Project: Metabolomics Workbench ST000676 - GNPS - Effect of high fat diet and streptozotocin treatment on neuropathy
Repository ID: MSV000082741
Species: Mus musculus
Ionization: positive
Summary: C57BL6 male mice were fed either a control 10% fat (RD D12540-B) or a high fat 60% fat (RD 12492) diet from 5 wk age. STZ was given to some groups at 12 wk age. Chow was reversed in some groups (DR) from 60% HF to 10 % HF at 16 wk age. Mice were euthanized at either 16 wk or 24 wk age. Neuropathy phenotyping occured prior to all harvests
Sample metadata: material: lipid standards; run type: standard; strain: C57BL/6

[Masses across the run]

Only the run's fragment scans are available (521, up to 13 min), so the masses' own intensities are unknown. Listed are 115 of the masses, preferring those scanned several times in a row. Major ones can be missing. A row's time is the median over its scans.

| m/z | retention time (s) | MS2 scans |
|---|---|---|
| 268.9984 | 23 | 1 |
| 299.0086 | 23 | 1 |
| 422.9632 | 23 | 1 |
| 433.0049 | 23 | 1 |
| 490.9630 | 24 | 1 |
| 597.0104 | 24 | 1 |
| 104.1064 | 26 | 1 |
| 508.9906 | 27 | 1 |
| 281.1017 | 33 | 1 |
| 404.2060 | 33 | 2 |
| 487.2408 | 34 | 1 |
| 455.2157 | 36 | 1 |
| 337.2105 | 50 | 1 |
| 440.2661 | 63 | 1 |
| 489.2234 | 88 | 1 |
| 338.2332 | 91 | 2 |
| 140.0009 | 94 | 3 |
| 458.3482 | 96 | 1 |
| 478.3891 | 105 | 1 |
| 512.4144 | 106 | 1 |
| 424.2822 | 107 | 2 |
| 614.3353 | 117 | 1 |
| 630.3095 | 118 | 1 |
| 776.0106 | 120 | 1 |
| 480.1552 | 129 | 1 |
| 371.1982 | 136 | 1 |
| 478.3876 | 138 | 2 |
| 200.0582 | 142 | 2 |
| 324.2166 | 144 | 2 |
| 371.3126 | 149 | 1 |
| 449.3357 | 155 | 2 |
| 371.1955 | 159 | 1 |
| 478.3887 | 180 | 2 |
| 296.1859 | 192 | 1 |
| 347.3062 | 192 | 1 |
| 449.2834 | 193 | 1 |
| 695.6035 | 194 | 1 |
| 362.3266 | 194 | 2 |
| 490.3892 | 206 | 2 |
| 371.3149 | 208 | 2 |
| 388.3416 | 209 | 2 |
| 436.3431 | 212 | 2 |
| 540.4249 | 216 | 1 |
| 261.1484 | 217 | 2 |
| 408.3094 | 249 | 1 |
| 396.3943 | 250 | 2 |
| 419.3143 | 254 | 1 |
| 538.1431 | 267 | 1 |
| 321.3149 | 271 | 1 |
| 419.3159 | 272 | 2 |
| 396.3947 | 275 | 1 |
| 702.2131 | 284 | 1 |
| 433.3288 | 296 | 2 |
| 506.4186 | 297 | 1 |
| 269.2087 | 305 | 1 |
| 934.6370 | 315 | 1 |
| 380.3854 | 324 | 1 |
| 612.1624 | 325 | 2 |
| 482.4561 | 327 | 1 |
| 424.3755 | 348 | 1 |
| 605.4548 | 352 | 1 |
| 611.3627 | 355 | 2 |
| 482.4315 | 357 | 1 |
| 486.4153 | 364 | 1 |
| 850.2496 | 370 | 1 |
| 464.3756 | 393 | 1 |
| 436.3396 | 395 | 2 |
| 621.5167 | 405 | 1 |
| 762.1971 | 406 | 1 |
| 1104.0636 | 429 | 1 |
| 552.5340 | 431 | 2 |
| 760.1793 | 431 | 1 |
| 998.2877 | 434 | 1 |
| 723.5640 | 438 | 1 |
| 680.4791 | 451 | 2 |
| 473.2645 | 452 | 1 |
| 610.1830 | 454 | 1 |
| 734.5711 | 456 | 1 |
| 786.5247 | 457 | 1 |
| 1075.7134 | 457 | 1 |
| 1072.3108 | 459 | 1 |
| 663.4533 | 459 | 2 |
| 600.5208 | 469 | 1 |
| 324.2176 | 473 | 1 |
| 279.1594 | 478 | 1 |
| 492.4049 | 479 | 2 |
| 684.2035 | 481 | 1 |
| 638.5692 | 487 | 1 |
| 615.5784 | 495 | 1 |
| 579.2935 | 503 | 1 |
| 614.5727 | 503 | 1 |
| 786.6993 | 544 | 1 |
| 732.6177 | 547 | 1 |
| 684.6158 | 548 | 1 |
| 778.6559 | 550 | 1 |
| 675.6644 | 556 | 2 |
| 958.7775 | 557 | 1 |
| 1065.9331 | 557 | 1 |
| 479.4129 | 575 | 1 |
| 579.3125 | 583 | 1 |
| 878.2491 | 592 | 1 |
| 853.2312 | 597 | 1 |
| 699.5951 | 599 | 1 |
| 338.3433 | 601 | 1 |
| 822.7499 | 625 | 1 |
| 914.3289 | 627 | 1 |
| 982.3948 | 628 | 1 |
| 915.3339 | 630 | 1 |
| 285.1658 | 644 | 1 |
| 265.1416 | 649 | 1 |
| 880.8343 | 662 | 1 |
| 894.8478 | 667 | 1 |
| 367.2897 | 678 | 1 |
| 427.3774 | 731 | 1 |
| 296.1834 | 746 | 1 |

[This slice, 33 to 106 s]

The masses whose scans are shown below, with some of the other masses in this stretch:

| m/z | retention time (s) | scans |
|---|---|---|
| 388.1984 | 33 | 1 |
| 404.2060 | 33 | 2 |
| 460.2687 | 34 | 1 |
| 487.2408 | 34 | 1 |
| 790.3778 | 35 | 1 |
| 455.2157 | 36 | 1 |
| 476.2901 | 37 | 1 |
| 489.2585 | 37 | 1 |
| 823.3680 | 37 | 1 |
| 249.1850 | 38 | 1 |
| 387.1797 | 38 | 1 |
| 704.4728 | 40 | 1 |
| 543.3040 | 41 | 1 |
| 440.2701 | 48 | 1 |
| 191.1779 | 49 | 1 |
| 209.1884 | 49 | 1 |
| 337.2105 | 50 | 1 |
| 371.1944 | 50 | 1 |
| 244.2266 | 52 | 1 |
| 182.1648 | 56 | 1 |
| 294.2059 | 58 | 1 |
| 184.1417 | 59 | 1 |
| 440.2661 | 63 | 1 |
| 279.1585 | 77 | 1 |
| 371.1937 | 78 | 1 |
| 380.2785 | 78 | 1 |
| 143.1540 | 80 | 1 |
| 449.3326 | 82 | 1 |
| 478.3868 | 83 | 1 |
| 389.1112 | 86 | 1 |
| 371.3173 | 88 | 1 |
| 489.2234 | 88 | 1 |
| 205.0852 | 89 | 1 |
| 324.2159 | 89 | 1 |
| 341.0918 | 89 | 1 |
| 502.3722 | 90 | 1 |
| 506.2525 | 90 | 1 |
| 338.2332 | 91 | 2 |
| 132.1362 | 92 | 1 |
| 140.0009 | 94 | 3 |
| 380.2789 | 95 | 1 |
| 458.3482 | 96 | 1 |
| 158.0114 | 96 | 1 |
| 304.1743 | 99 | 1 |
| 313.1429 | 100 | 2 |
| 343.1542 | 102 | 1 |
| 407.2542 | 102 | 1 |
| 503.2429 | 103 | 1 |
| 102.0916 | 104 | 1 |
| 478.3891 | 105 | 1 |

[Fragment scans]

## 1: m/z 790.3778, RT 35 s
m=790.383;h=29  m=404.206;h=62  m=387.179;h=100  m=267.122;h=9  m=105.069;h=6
[2M+NH4]+ of C22H26O6; best candidate, uncertain: Cc1ccc(C2OC3COC(c4ccc(C)cc4)OC3C(C(O)CO)O2)cc1. This ion alone may not settle the call.
Assigned peaks: 105.069 C8H9+; 267.122 C14H19O5+; 387.179 C22H27O6+; 404.206 C22H30NO6+; 790.383 C44H56NO12+ precursor

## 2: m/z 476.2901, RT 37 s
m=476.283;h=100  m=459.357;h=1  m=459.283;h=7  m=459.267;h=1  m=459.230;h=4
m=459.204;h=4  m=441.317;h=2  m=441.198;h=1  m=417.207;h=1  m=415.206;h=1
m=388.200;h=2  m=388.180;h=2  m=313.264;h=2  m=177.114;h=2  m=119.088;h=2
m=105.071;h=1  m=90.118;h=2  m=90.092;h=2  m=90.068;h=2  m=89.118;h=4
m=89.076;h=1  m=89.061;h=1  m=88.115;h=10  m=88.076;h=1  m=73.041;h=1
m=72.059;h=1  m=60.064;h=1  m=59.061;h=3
Losses from the precursor: NH3 to 459.267. Small ions: 90.092 C4H12NO+, 89.061 C4H9O2+, 88.076 C4H10NO+, 73.041 C2H5N2O+, 59.061 C2H7N2+.

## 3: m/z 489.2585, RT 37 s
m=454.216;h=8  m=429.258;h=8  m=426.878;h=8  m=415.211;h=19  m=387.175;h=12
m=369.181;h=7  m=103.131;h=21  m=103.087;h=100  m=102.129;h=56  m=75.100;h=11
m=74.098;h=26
Best ion formula, uncertain: C26H37N2O7+. This ion alone may not settle the call.
Assigned peaks: 74.098 C4H12N+; 102.129 C6H16N+; 103.087 C4H11N2O+; 369.181 C21H25N2O4+; 415.211 C24H31O6+

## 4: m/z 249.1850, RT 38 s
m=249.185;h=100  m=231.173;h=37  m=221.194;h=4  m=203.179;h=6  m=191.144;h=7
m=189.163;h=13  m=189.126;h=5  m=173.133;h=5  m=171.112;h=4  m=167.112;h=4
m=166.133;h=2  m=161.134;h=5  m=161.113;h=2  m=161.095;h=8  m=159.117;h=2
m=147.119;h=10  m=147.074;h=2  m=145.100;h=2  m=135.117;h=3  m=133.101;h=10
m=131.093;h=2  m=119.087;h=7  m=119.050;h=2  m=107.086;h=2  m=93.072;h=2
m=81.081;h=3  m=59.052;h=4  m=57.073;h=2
C16H25O2+; most likely C16H24O2 as [M+H]+. No structure assigned.
Assigned peaks: 107.086 C8H11+; 119.050 C8H7O+; 133.101 C10H13+; 135.117 C10H15+; 145.100 C11H13+; 159.117 C12H15+; 161.095 C11H13O+; 161.134 C12H17+; 173.133 C13H17+; 189.126 C13H17O+; 189.163 C14H21+; 191.144 C13H19O+; 203.179 C15H23+; 231.173 C16H23O+; 249.185 C16H25O2+ precursor

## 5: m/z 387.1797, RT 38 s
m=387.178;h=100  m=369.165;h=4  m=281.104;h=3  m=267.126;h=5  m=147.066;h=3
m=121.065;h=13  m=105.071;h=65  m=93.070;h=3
Comes out with scan 1, and together they fit one molecule, C22H26O6, as [2M+NH4]+ there and [M+H]+ here. [M+H]+ of C22H26O6; best candidate, uncertain: Cc1ccc(C2OC3COC(c4ccc(C)cc4)OC3C(C(O)CO)O2)cc1.
Chance of each structure for C22H26O6 [M+H]+: Cc1ccc(C2OC3COC(c4ccc(C)cc4)OC3C(C(O)CO)O2)cc1 60%; Cc1ccc(COC2OC3COC(c4ccc(C)cc4)OC3C(O)C2O)cc1 5%; none of these 35%
Assigned peaks: 93.070 C7H9+; 105.071 C8H9+; 121.065 C8H9O+; 147.066 C6H11O4+; 281.104 C14H17O6+; 387.178 C22H27O6+ precursor

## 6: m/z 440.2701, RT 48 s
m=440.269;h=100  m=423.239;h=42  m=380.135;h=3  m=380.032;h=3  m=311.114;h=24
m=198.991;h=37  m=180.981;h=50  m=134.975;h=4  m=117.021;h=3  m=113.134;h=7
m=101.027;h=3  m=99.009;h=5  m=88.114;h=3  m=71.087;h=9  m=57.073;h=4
Likely Docusate, CCCCC(CC)COC(=O)CC(C(=O)OCC(CC)CCCC)S(=O)(=O)O (C20H38O7S, [M+NH4]+). Likely class: Fatty Acyls.
Chance of each structure for C20H38O7S [M+NH4]+: Docusate, CCCCC(CC)COC(=O)CC(C(=O)OCC(CC)CCCC)S(=O)(=O)O 77%; 1,4-dioctoxy-1,4-dioxobutane-2-sulfonic acid, CCCCCCCCOC(=O)CC(C(=O)OCCCCCCCC)S(=O)(=O)O 4%; none of these 19%
Assigned peaks: 71.087 C5H11+; 99.009 C4H3O3+; 113.134 C8H17+; 134.975 C3H3O4S+; 180.981 C4H5O6S+; 198.991 C4H7O7S+; 311.114 C12H23O7S+; 423.239 C20H39O7S+; 440.269 C20H42NO7S+ precursor

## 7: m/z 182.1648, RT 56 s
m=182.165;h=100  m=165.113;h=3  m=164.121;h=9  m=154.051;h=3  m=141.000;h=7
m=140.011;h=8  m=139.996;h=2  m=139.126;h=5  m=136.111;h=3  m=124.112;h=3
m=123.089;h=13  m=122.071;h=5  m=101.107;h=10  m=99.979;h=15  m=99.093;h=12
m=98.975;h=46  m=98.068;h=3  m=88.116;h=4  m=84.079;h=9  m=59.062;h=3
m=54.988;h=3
Best ion formula, uncertain: C10H20N3+. The call may need more than this one scan.

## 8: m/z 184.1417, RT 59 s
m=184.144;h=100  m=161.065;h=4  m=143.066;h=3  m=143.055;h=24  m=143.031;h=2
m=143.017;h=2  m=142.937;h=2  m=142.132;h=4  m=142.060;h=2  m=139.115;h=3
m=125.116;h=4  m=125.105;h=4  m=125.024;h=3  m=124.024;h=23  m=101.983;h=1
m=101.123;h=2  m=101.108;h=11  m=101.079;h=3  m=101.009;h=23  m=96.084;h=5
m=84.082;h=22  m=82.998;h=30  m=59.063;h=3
Losses from the precursor: C2H2O to 142.132. Small ions: 142.132 C7H16N3+, 101.108 C5H13N2+.

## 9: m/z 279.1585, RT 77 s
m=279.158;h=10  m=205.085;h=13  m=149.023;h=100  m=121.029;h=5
C16H23O4+; most likely C16H22O4 as [M+H]+. No structure assigned. Likely class: Benzene and substituted derivatives.
Chance of each structure for C16H22O4 [M+H]+: Dibutyl phthalate, CCCCOC(=O)c1ccccc1C(=O)OCCCC 32%; Octyl hydrogen phthalate, CCCCCCCCOC(=O)c1ccccc1C(=O)O 10%; Butyl isobutyl phthalate, CCCCOC(=O)c1ccccc1C(=O)OCC(C)C 8%; Diisobutyl phthalate, CC(C)COC(=O)c1ccccc1C(=O)OCC(C)C 8%; 1-O-ethyl 2-O-(2-ethylbutyl) benzene-1,2-dicarboxylate, CCOC(=O)c1ccccc1C(=O)OCC(CC)CC (in silico) 3%; none of these 39%
Assigned peaks: 121.029 C7H5O2+; 149.023 C8H5O3+; 205.085 C12H13O3+; 279.158 C16H23O4+ precursor

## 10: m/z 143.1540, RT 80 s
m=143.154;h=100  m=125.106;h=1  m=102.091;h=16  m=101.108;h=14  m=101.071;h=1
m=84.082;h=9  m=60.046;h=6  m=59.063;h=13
C8H19N2+; most likely C8H18N2 as [M+H]+. No structure assigned.

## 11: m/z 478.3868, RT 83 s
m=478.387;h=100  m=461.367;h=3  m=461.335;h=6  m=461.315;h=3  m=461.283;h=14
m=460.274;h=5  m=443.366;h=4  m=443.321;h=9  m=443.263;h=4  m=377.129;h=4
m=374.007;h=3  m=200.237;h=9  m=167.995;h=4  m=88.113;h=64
Best ion formula, uncertain: C29H52NO4+.
Assigned peaks: 88.113 C5H14N+; 200.237 C13H30N+; 461.367 C29H49O4+; 478.387 C29H52NO4+ precursor

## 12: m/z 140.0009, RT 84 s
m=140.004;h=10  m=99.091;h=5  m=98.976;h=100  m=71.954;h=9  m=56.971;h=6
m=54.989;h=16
Likely inorganic or metal-containing ion.

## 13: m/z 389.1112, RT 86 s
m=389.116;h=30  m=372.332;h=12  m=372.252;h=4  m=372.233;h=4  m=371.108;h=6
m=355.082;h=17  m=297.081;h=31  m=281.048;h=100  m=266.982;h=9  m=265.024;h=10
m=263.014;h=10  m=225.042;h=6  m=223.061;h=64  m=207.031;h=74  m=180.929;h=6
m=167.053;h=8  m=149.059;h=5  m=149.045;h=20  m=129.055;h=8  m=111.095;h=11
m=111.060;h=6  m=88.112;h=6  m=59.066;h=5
Likely siloxane background ion.

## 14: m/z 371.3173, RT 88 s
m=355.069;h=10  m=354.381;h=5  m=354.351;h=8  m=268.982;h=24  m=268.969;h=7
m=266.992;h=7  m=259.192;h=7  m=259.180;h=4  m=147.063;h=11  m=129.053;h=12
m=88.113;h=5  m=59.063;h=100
Best ion formula, uncertain: C22H43O4+. The call may need more than this one scan.

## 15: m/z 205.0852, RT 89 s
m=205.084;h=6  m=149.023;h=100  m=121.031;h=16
[M+H-H2O]+ of C12H14O4; best candidate, uncertain: Monobutyl phthalate, CCCCOC(=O)c1ccccc1C(=O)O. Likely class: Benzene and substituted derivatives. This scan alone may not settle the call.
Chance of each structure for C12H14O4 [M+H-H2O]+: Monobutyl phthalate, CCCCOC(=O)c1ccccc1C(=O)O 53%; none of these 47%
Assigned peaks: 149.023 C8H5O3+; 205.084 C12H13O3+ precursor

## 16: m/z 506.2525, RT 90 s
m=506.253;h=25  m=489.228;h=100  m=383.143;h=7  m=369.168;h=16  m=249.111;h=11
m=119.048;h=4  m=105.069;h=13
Best ion formula, uncertain: C30H36NO6+.
Assigned peaks: 105.069 C8H9+; 119.048 C8H7O+; 249.111 C14H17O4+; 369.168 C22H25O5+; 489.228 C30H33O6+; 506.253 C30H36NO6+ precursor

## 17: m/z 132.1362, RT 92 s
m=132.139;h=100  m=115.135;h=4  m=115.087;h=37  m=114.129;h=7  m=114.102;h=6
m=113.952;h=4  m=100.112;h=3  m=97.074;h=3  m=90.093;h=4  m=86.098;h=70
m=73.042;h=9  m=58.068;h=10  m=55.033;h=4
C7H18NO+; most likely C7H17NO as [M+H]+. No structure assigned.
Assigned peaks: 86.098 C5H12N+; 90.093 C4H12NO+; 100.112 C6H14N+; 114.129 C7H16N+; 132.139 C7H18NO+ precursor

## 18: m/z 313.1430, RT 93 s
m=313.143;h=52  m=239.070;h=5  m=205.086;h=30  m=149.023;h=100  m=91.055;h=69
Likely Benzyl butyl phthalate, CCCCOC(=O)c1ccccc1C(=O)OCc1ccccc1 or a close isomer (C19H20O4, [M+H]+). Likely class: Benzene and substituted derivatives.
Assigned peaks: 91.055 C7H7+; 149.023 C8H5O3+; 205.086 C12H13O3+; 239.070 C15H11O3+; 313.143 C19H21O4+ precursor

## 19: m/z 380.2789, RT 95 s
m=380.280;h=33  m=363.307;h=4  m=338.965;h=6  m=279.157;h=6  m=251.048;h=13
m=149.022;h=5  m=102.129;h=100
Tentative formulas, best first: C22H38NO4+ 0.22. Small ions: 102.129 C6H16N+.

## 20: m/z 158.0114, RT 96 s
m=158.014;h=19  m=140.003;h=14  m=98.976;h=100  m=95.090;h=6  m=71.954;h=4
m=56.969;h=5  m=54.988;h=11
Likely inorganic or metal-containing ion.

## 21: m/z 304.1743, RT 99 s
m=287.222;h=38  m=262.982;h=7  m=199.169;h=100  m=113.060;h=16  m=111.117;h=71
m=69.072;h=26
Best ion formula, uncertain: C15H22N5O2+. The call may need more than this one scan.

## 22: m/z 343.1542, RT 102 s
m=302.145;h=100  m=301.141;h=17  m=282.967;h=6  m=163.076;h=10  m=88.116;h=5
Best ion formula, uncertain: C20H23O5+. Much of the strong signal is not assigned to this ion.

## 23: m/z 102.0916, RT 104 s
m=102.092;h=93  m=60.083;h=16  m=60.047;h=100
Best ion formula, uncertain: C5H12NO+.

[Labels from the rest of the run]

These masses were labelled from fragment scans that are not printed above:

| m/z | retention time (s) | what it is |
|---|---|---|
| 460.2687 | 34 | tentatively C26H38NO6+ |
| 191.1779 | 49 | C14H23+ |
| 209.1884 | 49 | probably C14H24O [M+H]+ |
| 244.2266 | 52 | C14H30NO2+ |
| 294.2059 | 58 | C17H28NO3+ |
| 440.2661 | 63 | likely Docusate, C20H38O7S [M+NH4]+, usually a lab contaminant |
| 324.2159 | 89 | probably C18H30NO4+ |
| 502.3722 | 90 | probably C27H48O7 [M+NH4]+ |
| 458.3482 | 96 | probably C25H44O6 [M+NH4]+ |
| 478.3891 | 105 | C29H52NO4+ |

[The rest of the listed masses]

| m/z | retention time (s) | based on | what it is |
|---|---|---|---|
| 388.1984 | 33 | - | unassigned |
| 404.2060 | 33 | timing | probably [M+NH4]+ of the molecule that gives 387.1797 (C22H26O6) |
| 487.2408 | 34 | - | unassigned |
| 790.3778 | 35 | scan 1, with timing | probably [2M+NH4]+ of the molecule that gives 387.1797 (C22H26O6) |
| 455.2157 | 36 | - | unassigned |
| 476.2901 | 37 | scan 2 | unassigned |
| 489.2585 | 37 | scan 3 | tentatively C26H37N2O7+ |
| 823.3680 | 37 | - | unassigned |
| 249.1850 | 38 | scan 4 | probably C16H24O2 [M+H]+ |
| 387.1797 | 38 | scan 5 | tentatively Cc1ccc(C2OC3COC(c4ccc(C)cc4)OC3C(C(O)CO)O2)cc1, C22H26O6 [M+H]+ |
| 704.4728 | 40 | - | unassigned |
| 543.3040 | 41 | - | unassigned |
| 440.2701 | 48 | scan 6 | likely Docusate, C20H38O7S [M+NH4]+, usually a lab contaminant |
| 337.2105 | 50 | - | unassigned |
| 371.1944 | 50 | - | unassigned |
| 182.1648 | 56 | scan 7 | tentatively C10H20N3+ |
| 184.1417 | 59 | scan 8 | unassigned |
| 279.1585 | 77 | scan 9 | probably C16H22O4 [M+H]+ |
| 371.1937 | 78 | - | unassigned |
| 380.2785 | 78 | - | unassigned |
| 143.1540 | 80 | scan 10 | probably C8H18N2 [M+H]+ |
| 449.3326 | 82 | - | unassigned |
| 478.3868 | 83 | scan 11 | tentatively C29H52NO4+ |
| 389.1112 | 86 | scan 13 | probably a siloxane background ion |
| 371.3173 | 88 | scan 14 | tentatively C22H43O4+ |
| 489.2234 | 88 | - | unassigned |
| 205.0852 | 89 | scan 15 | tentatively Monobutyl phthalate, C12H14O4 [M+H-H2O]+, usually a lab contaminant |
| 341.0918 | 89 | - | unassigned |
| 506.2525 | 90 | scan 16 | tentatively C30H36NO6+ |
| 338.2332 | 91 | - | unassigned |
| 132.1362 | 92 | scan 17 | probably C7H17NO [M+H]+ |
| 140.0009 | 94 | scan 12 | probably an inorganic or metal-containing ion |
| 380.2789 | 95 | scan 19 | unassigned |
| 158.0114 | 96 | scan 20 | probably an inorganic or metal-containing ion |
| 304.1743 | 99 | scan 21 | tentatively C15H22N5O2+ |
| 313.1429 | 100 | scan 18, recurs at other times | likely Benzyl butyl phthalate or an isomer, C19H20O4 [M+H]+, usually a lab contaminant (perhaps background, or a peak's tail) |
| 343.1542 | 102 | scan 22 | tentatively C20H23O5+ (the spectrum may be mixed) |
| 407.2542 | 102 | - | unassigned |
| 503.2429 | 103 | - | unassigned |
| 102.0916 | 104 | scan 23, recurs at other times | tentatively C5H12NO+ (perhaps background, or a peak's tail) |

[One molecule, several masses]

- At 38 s, 3 masses probably come from one molecule, tentatively Cc1ccc(C2OC3COC(c4ccc(C)cc4)OC3C(C(O)CO)O2)cc1 (C22H26O6): 387.1797 [M+H]+, 404.2060 [M+NH4]+ and 790.3778 [2M+NH4]+.